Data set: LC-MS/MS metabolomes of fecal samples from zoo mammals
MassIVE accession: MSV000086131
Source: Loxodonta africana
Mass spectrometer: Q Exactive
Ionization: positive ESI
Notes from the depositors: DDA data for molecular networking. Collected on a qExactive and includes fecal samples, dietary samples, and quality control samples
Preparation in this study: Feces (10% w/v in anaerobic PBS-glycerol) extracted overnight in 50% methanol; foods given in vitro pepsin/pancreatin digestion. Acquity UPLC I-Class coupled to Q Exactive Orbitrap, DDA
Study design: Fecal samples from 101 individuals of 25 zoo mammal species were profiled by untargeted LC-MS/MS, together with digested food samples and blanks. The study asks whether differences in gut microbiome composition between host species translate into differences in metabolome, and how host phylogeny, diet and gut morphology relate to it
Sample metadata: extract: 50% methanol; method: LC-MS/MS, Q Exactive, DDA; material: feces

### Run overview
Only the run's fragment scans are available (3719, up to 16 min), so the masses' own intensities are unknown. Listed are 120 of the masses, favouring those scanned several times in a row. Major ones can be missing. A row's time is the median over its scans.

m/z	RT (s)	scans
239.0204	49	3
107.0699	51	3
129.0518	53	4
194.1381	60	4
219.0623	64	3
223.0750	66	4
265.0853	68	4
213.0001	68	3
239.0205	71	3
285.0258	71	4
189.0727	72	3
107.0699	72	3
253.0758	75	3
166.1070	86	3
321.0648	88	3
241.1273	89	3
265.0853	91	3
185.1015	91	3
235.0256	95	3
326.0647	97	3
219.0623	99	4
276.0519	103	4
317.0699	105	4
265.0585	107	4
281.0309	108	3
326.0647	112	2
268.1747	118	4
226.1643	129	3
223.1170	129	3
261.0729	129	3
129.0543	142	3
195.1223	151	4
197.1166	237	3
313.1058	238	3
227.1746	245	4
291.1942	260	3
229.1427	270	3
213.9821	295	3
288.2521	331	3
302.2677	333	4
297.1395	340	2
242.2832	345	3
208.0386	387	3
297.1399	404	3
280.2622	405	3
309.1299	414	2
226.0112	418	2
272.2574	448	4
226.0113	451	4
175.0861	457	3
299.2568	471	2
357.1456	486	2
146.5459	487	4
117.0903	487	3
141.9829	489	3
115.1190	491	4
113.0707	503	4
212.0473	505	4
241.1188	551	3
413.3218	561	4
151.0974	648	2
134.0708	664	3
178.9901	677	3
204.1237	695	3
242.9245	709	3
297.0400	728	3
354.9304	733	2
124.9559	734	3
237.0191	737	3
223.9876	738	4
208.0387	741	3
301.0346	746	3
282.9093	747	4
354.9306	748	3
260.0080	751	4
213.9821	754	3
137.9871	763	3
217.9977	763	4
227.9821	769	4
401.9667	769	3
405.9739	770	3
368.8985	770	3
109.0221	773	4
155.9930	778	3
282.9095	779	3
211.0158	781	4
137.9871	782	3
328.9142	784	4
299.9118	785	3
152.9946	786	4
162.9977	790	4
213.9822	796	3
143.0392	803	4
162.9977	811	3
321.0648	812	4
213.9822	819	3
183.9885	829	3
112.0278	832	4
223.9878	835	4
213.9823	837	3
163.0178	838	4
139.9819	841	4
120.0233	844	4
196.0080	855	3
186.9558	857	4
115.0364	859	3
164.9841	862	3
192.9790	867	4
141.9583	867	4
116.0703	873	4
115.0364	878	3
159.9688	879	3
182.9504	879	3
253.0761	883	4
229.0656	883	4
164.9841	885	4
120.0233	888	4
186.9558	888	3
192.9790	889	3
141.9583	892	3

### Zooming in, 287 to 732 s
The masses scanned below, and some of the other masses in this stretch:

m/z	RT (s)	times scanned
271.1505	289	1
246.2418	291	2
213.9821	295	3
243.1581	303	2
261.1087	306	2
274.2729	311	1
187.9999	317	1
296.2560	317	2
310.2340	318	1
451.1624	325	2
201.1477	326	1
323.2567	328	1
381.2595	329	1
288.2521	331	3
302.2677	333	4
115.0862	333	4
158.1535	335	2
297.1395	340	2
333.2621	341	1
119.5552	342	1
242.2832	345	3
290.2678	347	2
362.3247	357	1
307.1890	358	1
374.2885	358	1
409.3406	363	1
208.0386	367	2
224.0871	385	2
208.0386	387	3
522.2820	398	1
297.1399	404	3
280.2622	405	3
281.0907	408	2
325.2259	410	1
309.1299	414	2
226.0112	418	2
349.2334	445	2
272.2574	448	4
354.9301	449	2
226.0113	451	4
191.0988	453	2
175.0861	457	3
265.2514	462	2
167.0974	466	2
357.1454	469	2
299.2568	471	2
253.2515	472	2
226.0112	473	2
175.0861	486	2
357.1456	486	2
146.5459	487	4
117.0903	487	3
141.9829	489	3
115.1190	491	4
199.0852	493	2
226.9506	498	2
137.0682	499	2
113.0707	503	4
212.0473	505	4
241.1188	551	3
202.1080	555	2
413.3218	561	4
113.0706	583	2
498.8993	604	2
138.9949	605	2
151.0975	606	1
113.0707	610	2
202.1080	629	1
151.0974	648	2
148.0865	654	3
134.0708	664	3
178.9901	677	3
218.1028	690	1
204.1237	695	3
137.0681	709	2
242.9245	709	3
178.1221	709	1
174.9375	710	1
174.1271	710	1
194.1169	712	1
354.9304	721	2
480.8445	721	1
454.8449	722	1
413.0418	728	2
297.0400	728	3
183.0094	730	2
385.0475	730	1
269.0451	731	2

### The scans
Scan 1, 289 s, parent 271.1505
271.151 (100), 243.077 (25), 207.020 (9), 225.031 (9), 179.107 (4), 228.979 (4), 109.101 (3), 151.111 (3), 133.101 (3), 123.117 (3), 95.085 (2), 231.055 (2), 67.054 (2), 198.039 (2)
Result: Fragments with one fitting formula: 133.101 C10H13+, 109.101 C8H13+, 95.085 C7H11+, 67.054 C5H7+.

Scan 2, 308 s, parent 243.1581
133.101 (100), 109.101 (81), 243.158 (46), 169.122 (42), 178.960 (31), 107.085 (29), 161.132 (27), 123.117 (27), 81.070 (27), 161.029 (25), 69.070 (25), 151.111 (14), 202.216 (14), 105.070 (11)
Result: Fragments: 169.122 C10H17O2+, 133.101 C10H13+, 109.101 C8H13+, 107.085 C8H11+. Ion formula C13H23O4+; adduct and structure open.

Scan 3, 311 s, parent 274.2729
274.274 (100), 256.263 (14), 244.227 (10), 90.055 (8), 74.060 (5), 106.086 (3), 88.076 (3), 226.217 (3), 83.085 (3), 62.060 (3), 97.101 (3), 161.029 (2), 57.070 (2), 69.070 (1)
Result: Assigned product ions: 256.263 C16H34NO+, 244.227 C14H30NO2+, 106.086 C4H12NO2+, 90.055 C3H8NO2+, 88.076 C4H10NO+, 74.060 C3H8NO+. C16H36NO2+; most likely C16H35NO2 as [M+H]+. No structure assigned. Likely class: Organonitrogen compounds.

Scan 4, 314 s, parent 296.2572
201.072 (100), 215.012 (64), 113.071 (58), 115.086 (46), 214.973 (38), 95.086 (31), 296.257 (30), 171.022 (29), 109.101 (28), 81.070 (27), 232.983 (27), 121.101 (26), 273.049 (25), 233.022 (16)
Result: Ion formula probably C18H34NO2+. Another ion of the same compound would help confirm this. Much of the strong signal is not assigned to this ion.

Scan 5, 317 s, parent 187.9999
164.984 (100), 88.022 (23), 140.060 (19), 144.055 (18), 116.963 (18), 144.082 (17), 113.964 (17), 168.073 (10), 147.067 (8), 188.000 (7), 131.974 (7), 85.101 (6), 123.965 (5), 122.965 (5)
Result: Likely inorganic or metal-containing ion.

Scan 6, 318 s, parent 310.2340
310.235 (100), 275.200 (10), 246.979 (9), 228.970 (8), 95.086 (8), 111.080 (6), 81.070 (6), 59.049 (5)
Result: Ion formula probably C16H33NNaO3+. Another ion of the same compound would help confirm this.

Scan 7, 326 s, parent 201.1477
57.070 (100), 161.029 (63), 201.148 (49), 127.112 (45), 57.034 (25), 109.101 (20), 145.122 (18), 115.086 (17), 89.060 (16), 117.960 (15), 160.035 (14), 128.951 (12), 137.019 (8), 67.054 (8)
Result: Fragment formulas: 127.112 C8H15O+, 109.101 C8H13+, 57.070 C4H9+, 57.034 C3H5O+. Tentatively the lipid MG 8:0 (C11H22O4, [M+H-H2O]+).

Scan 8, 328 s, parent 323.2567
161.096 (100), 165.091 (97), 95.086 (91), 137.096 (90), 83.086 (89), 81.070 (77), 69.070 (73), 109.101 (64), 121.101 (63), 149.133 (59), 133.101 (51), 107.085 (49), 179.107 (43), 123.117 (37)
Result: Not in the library, but it fragments like FA 20:4 offset by +18.0106 = +H2O. 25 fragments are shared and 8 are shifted. Ion formula C20H35O3+. Likely change: water added: a hydrated form, or a less dehydrated ion of the same compound. The link is tentative.

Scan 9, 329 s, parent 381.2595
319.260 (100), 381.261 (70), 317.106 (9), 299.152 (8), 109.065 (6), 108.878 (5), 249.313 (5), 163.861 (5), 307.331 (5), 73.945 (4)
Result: Assigned ions: 319.260 C19H36NaO2+, 109.065 C7H9O+. C20H38NaO5+; most likely C20H38O5 as [M+Na]+. No structure assigned.

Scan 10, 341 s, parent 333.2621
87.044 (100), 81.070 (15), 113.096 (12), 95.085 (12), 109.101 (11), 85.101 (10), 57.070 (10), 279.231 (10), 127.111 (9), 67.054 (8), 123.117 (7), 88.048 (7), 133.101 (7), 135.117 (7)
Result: Ion formula probably C18H37O5+.

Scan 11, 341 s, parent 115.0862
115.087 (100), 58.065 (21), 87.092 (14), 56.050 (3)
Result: Peaks explained: 87.092 C4H11N2+, 58.065 C3H8N+, 56.050 C3H6N+. [M+H]+ of C5H10N2O; best candidate, uncertain: 1,3-Dimethyl-2-imidazolidinone, CN1CCN(C)C1=O.
Chance of each structure for C5H10N2O [M+H]+:
- 1,3-Dimethyl-2-imidazolidinone, CN1CCN(C)C1=O 68%
- 1-methylpiperazin-2-one, CN1CCNCC1=O 7%
- other 25%

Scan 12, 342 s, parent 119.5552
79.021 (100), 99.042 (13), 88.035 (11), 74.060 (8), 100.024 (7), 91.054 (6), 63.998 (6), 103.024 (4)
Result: No annotation.

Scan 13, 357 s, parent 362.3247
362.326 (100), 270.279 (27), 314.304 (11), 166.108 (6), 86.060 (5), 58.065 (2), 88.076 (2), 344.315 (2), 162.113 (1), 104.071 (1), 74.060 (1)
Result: Assigned ions: 270.279 C17H36NO+, 166.108 C6H16NO4+. Ion formula C20H44NO4+; adduct and structure open. Likely class: Organonitrogen compounds.
Chance of each structure for C20H43NO4 [M+H]+:
- 3-[2,3-dihydroxypropyl(tetradecyl)amino]propane-1,2-diol, CCCCCCCCCCCCCCN(CC(O)CO)CC(O)CO 23%
- other 77%

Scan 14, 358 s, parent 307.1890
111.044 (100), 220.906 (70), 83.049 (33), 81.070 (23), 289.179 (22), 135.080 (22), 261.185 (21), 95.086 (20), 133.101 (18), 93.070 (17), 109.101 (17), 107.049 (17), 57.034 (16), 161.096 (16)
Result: Ion formula C18H27O4+; adduct and structure open.

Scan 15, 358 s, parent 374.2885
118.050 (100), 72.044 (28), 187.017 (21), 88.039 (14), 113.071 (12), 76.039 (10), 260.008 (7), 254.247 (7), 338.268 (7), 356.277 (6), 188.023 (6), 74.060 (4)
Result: Fragment formulas: 118.050 C4H8NO3+, 88.039 C3H6NO2+, 76.039 C2H6NO2+, 72.044 C3H6NO+. C20H40NO5+; most likely C20H39NO5 as [M+H]+. No structure assigned.

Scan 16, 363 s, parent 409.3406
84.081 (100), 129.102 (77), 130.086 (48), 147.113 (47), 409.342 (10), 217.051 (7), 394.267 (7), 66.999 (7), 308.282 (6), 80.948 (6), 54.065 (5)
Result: Fragments: 147.113 C6H15N2O2+, 130.086 C6H12NO2+, 129.102 C6H13N2O+, 84.081 C5H10N+. C24H45N2O3+; most likely C24H44N2O3 as [M+H]+. No structure assigned. Likely class: Carboxylic acids and derivatives.

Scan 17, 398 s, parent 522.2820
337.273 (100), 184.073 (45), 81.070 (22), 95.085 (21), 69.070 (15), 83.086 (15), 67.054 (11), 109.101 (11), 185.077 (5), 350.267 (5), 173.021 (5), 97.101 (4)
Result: Peaks explained: 337.273 C21H37O3+, 184.073 C5H15NO4P+, 95.085 C7H11+, 81.070 C6H9+. Tentatively the lipid LPS 18:2 (C24H44NO9P, [M+H]+).

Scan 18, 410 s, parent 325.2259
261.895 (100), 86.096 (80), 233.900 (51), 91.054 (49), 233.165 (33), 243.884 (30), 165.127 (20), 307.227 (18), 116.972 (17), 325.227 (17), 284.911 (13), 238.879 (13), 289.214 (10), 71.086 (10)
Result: Ion formula C21H29N2O+; adduct and structure open. Much of the strong signal is not assigned to this ion.

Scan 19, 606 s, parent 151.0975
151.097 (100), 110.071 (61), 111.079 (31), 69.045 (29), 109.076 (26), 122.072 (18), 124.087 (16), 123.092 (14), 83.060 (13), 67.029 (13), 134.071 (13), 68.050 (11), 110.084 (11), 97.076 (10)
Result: Assigned product ions: 122.072 C6H8N3+, 110.071 C5H8N3+, 109.076 C6H9N2+, 69.045 C3H5N2+. Ion formula C7H11N4+; adduct and structure open.

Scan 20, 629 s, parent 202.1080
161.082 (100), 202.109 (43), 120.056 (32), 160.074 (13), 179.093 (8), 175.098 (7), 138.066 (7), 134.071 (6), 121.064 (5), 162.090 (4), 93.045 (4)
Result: Fragment formulas: 161.082 C8H9N4+, 120.056 C6H6N3+. Ion formula C10H12N5+; adduct and structure open.

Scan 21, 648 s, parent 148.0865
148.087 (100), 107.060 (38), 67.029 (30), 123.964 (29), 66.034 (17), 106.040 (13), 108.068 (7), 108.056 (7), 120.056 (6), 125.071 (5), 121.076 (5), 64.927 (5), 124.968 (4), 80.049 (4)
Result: Ion formula C8H10N3+; adduct and structure open.

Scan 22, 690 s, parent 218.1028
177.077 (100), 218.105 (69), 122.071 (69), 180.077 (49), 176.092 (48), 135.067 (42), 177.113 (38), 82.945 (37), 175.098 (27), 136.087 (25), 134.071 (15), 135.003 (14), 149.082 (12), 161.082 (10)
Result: Neutral losses: C2H2O to 176.092, HNCO to 175.098. Fragments with one fitting formula: 149.082 C7H9N4+, 136.087 C7H10N3+, 135.067 C6H7N4+, 134.071 C7H8N3+, 122.071 C6H8N3+.

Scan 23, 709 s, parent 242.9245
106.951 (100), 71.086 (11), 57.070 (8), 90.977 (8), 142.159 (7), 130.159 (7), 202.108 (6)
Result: Probably not a sample metabolite as such: salt cluster ion, C3HO4F3Na2K+.

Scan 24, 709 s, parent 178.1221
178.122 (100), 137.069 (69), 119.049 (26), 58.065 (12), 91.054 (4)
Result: Fragments: 119.049 C8H7O+, 91.054 C7H7+, 58.065 C3H8N+. C11H16NO+; most likely C11H16NO as [M]+. No structure assigned.

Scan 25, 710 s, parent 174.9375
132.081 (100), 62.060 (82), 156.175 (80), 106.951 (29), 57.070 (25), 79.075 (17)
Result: No annotation.

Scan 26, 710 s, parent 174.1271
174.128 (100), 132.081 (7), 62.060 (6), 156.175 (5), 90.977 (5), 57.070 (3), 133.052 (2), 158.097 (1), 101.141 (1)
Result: Ion formula C12H16N+; adduct and structure open. This scan alone may not settle the call.

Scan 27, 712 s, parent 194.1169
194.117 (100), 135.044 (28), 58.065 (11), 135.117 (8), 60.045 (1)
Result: Peaks explained: 135.117 C10H15+, 135.044 C8H7O2+, 58.065 C3H8N+. Ion formula C11H16NO2+; adduct and structure open.

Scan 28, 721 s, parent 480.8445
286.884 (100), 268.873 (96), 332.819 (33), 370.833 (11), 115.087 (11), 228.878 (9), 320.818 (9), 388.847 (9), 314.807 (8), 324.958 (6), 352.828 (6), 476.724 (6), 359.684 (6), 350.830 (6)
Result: Likely inorganic or metal-containing ion.

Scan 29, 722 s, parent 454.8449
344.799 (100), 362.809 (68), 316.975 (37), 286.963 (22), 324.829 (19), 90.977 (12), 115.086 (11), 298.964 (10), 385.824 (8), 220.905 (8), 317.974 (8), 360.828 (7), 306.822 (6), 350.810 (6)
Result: Likely inorganic or metal-containing ion.

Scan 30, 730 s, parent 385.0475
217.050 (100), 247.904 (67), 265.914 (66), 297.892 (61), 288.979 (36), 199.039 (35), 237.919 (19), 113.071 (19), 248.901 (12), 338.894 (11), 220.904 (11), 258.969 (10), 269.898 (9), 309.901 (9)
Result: Likely inorganic or metal-containing ion.

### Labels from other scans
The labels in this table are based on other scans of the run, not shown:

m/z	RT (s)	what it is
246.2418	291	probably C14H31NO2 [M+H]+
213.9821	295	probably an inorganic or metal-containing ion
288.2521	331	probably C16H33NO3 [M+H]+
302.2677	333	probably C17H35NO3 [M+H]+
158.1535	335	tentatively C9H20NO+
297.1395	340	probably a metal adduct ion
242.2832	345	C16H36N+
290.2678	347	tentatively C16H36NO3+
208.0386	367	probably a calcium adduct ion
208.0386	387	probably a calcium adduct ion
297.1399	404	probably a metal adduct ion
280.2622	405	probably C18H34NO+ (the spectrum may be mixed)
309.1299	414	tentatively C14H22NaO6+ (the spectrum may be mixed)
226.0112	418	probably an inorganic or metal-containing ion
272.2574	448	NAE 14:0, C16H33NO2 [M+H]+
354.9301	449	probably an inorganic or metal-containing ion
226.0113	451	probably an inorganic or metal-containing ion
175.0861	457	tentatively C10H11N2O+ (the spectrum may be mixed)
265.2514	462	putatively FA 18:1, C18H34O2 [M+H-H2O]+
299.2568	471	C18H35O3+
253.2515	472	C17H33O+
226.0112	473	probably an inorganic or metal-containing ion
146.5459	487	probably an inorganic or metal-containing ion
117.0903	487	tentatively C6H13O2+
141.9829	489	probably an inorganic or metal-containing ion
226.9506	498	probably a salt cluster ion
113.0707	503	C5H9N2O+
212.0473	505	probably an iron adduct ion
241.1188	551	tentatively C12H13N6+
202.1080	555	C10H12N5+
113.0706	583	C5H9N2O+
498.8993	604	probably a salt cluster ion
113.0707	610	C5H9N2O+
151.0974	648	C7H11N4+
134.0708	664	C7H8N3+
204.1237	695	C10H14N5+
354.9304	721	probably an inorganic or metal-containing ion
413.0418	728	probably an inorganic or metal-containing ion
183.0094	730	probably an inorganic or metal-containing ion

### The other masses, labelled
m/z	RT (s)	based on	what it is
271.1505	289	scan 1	unknown
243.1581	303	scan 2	C13H23O4+
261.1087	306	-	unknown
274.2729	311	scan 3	probably C16H35NO2 [M+H]+
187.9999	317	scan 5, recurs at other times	probably an inorganic or metal-containing ion (perhaps background, or a peak's tail)
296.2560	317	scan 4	tentatively C18H34NO2+ (the spectrum may be mixed)
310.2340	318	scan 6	tentatively C16H33NNaO3+
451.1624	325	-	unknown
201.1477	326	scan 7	tentatively MG 8:0, C11H22O4 [M+H-H2O]+
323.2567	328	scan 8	C20H35O3+
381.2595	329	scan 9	probably C20H38O5 [M+Na]+
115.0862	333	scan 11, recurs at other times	tentatively 1,3-Dimethyl-2-imidazolidinone, C5H10N2O [M+H]+ (perhaps background, or a peak's tail)
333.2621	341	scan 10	tentatively C18H37O5+
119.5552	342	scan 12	unknown
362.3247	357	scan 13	C20H44NO4+
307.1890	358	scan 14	C18H27O4+
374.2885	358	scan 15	probably C20H39NO5 [M+H]+
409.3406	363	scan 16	probably C24H44N2O3 [M+H]+
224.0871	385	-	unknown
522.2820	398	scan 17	tentatively LPS 18:2, C24H44NO9P [M+H]+
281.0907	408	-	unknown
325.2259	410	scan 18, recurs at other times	probably C21H29N2O+ (the spectrum may be mixed) (perhaps background, or a peak's tail)
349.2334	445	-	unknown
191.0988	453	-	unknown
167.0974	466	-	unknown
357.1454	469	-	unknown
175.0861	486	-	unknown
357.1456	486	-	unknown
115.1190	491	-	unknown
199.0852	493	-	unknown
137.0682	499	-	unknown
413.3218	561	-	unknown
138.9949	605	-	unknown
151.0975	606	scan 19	C7H11N4+
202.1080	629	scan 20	C10H12N5+
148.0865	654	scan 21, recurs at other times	C8H10N3+ (perhaps background, or a peak's tail)
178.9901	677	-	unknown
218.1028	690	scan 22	unknown
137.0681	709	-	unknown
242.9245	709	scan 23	probably a salt cluster ion
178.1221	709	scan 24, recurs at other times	probably C11H16NO [M]+ (perhaps background, or a peak's tail)
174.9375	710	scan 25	unknown
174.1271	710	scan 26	probably C12H16N+
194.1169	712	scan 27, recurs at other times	C11H16NO2+ (perhaps background, or a peak's tail)
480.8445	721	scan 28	probably an inorganic or metal-containing ion
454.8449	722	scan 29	probably an inorganic or metal-containing ion
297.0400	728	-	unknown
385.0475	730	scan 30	probably an inorganic or metal-containing ion
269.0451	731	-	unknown